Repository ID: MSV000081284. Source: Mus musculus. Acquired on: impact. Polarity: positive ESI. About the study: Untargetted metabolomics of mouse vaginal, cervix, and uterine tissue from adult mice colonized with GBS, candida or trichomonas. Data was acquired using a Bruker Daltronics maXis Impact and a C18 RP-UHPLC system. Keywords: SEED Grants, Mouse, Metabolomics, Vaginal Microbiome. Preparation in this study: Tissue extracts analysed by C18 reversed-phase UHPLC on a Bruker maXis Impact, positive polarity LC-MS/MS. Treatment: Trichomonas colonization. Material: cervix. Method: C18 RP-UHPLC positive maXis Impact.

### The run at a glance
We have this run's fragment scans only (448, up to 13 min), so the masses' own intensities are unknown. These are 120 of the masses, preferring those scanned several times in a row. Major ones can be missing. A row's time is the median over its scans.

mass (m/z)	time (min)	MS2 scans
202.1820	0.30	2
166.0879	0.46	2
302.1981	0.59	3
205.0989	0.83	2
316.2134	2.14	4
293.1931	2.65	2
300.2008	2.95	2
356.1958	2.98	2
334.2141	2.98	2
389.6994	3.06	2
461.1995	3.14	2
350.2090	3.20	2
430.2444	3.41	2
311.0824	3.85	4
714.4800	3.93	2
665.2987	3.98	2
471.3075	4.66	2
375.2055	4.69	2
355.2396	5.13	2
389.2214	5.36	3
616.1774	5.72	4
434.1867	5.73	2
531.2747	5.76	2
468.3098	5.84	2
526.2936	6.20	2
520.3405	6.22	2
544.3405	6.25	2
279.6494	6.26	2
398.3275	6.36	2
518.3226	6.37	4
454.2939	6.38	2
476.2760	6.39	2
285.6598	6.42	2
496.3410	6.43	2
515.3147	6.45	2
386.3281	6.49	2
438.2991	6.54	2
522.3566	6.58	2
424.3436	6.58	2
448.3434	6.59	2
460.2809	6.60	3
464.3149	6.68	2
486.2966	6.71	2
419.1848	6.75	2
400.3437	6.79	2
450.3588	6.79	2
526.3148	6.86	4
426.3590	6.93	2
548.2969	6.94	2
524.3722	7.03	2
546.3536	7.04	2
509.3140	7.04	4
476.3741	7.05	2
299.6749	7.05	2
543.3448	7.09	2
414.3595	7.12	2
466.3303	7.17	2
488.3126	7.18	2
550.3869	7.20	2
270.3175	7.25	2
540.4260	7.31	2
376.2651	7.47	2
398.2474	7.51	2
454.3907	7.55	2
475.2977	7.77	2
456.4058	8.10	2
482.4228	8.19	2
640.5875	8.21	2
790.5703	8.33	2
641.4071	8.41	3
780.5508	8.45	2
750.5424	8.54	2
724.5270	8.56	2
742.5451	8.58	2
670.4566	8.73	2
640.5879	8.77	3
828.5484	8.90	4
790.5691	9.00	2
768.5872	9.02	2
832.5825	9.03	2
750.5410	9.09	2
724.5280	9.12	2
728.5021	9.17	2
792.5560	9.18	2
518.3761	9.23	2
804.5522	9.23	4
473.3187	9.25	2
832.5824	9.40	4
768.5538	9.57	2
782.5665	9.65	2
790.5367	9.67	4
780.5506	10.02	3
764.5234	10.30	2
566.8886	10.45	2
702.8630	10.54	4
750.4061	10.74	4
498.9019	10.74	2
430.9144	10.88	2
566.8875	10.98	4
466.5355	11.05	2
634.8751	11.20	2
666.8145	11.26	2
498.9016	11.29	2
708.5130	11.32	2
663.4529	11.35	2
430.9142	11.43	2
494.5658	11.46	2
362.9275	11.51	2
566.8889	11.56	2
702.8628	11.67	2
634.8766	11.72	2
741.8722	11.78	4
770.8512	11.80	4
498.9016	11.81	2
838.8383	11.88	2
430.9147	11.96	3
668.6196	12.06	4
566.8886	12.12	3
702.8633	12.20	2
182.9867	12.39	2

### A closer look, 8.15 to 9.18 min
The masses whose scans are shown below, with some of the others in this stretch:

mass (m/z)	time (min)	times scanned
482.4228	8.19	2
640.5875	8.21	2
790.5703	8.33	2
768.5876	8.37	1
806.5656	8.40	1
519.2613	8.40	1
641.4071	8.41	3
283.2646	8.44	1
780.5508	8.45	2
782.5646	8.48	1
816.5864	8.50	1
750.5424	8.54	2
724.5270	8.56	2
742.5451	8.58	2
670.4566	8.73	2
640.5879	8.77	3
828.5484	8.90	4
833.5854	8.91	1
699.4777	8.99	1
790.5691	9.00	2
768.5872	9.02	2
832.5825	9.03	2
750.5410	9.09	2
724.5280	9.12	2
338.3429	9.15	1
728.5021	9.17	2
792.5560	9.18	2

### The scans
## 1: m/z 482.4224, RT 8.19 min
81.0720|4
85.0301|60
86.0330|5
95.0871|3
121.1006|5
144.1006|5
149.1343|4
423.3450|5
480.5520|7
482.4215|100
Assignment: A weak lead: CAR 22:1, C29H56NO4, [M]+. This scan alone may not settle the call.

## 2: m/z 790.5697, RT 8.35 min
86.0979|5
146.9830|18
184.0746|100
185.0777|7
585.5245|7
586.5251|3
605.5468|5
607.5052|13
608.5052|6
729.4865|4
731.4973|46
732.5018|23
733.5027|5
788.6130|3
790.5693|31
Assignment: Fragments: 732.5018 C40H72NNaO7P+, 146.9830 C2H5NaO4P+. Tentative composition C44H82NNaO7P+. Class: Glycerophospholipids.

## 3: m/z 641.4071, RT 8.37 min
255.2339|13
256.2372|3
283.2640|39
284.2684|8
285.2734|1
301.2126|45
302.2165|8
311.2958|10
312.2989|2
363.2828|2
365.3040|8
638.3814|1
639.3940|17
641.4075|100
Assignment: Tentative composition C36H58NaO8+. This scan alone may not settle the call.

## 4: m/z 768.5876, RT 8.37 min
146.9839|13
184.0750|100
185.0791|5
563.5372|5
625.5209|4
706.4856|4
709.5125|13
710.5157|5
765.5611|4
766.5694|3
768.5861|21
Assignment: A weak lead: PC O-36:4, C44H82NO7P, [M+H]+. This scan alone may not settle the call.

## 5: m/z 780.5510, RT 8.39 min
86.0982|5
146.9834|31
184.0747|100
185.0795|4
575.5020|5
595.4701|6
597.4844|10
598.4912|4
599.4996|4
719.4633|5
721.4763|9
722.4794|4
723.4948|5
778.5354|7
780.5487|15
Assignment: Tentative composition C42H80NNaO8P+. Class: Glycerophospholipids.

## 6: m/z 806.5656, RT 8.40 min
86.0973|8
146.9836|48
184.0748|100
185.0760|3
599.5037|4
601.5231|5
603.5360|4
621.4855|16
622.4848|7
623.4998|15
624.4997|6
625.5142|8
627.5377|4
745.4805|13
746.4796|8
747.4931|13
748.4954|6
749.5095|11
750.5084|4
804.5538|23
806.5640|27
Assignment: Ion C46H81NO8P+, likely [M+H]+ of C46H80NO8P; structure open. This scan alone may not settle the call.

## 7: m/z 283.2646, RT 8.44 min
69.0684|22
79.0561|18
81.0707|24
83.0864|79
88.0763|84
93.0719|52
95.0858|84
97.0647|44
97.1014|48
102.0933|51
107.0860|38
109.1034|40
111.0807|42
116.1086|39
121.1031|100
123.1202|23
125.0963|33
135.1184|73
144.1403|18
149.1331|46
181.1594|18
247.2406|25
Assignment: The ion is C18H35O2+.

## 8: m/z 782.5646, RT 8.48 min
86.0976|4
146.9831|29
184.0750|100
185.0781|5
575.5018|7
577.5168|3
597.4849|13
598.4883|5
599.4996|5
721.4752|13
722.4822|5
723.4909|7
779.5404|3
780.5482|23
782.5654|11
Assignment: Fragment formulas: 184.0750 C5H15NO4P+, 86.0976 C5H12N+. Tentative composition C44H81NO8P+. Class: Glycerophospholipids.

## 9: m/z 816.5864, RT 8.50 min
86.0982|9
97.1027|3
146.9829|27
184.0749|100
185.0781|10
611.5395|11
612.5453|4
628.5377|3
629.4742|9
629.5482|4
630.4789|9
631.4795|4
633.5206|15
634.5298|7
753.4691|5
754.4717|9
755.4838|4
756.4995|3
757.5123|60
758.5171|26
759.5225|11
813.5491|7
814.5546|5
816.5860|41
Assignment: Peaks explained: 146.9829 C2H5NaO4P+, 86.0982 C5H12N+. Tentative composition C46H84NNaO7P+. Class: Glycerophospholipids.

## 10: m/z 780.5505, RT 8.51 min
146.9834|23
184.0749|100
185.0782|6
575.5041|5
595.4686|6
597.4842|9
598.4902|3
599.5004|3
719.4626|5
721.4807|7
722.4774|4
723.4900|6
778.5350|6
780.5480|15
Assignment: Tentative composition C42H80NNaO8P+. Class: Glycerophospholipids.

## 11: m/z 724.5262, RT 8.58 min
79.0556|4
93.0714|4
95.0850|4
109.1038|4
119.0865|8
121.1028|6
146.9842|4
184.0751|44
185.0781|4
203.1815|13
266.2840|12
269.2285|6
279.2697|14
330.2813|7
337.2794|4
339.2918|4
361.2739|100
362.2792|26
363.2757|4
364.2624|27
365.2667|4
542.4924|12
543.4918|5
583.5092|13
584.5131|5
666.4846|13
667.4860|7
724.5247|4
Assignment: Mass differences fit C2H8NO4P to 583.5092. The ion is C41H75NO7P+.

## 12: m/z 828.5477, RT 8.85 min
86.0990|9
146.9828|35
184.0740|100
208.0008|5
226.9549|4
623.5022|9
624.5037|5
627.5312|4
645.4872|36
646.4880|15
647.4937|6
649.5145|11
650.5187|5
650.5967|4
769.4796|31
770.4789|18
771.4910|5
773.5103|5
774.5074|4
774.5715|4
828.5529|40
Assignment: Mass differences fit C3H9N to 769.4796. Peaks explained: 770.4789 C42H70NNaO8P+, 208.0008 C3H8NNaO6P+, 146.9828 C2H5NaO4P+. Tentative composition C46H80NNaO8P+. Class: Glycerophospholipids.

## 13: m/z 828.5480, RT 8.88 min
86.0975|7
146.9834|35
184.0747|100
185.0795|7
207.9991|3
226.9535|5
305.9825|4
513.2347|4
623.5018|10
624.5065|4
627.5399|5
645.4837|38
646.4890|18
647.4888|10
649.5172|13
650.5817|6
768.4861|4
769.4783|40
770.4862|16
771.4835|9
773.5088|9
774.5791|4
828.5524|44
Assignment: Mass differences fit C3H9N to 769.4783. Tentative composition C46H80NNaO8P+. Class: Glycerophospholipids.

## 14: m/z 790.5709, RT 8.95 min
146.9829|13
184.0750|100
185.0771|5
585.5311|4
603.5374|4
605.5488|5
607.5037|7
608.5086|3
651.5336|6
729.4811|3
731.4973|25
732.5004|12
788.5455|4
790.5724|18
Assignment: Tentative composition C44H82NNaO7P+. Class: Glycerophospholipids.

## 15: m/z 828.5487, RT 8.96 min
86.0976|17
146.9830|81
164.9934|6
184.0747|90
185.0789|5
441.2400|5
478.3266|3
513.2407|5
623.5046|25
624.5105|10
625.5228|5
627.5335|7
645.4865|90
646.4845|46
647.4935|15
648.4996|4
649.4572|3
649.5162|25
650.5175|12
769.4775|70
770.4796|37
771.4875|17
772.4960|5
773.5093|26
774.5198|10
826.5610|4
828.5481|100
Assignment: Mass differences fit 3 H2O to 774.5198, C3H9N to 769.4775. By mass alone: 86.0976 C5H12N+.

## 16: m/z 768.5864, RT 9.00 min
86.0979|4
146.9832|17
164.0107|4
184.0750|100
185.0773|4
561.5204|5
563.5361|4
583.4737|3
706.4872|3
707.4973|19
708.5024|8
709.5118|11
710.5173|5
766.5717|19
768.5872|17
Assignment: Tentative composition C44H83NO7P+. This scan alone may not settle the call.

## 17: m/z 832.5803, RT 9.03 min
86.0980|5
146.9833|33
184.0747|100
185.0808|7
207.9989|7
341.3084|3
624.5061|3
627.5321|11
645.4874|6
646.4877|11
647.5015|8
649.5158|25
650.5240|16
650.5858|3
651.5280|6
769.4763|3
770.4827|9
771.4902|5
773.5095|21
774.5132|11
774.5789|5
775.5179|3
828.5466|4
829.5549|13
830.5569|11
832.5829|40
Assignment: Mass differences fit C3H9N to 773.5095. Tentative composition C46H84NNaO8P+. Class: Glycerophospholipids.

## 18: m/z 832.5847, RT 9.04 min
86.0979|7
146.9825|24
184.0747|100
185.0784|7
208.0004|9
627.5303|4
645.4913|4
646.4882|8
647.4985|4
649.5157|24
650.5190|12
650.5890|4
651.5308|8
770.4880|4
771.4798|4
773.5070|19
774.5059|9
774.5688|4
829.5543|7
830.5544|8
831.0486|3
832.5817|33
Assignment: Ion C48H83NO8P+, likely [M+H]+ of C48H82NO8P; structure open. This scan alone may not settle the call.

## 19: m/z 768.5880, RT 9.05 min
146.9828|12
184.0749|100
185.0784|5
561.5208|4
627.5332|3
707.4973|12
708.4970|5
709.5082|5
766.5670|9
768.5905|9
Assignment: The ion is C44H83NO7P+. Class: Glycerophospholipids. This scan alone may not settle the call.

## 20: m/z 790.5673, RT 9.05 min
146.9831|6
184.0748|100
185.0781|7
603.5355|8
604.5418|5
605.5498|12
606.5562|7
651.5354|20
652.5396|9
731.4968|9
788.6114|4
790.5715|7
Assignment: Tentative composition C44H82NNaO7P+. This ion alone may not settle the call.

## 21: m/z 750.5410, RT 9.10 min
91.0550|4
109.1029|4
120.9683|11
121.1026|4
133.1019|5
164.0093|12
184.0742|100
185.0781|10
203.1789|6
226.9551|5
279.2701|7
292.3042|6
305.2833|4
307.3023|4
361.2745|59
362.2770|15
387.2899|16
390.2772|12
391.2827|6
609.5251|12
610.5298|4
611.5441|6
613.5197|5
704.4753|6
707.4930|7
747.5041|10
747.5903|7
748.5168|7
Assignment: Mass differences fit C2H8NO4P to 609.5251. Tentative composition C43H77NO7P+. This scan alone may not settle the call.

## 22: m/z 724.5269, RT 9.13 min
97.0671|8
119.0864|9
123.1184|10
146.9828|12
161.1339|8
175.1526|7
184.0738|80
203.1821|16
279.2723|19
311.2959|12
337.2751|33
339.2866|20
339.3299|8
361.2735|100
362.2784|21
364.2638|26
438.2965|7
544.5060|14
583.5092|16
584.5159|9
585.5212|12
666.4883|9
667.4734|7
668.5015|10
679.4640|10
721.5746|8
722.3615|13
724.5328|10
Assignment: Mass differences fit C2H8NO4P to 583.5092. The ion is C41H75NO7P+. Class: Glycerophospholipids.

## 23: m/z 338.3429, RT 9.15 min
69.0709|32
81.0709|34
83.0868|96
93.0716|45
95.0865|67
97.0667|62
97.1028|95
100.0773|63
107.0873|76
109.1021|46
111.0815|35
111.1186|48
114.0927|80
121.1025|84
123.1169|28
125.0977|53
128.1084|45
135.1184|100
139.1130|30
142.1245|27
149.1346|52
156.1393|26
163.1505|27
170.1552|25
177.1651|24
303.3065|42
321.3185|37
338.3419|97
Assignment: [M+H]+ of FA 22:1 amide, C22H43NO; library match, given at the level the spectrum supports. Belongs to fatty acid amide.

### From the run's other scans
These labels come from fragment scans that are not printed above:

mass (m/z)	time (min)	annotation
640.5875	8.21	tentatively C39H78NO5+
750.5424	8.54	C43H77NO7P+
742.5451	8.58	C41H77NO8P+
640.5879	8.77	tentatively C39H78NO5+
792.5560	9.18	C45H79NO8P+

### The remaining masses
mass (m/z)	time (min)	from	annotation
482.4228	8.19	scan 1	tentatively CAR 22:1, C29H56NO4 [M]+
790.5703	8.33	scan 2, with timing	probably [M+Na]+ of the molecule that gives 768.5876 (tentatively PC O-36:4)
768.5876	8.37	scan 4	tentatively PC O-36:4, C44H82NO7P [M+H]+
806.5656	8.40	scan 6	probably C46H80NO8P [M+H]+
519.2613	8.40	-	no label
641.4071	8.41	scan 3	tentatively C36H58NaO8+
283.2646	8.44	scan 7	C18H35O2+
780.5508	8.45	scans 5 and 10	tentatively C42H80NNaO8P+
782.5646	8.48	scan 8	tentatively C44H81NO8P+
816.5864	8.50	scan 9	tentatively C46H84NNaO7P+
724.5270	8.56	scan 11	probably C41H75NO7P+
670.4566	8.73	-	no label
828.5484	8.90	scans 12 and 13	tentatively C46H80NNaO8P+
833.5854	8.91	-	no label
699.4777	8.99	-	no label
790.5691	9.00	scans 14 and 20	tentatively C44H82NNaO7P+
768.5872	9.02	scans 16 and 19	tentatively C44H83NO7P+
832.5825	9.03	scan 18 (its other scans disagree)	probably C48H82NO8P [M+H]+
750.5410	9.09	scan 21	tentatively C43H77NO7P+
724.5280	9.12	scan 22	C41H75NO7P+
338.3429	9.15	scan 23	putatively FA 22:1 amide, C22H43NO [M+H]+, usually a lab contaminant
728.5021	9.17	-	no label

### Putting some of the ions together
- At 8.37 min, 2 masses probably come from one molecule, tentatively PC O-36:4 (C44H82NO7P): 768.5876 [M+H]+ and 790.5703 [M+Na]+.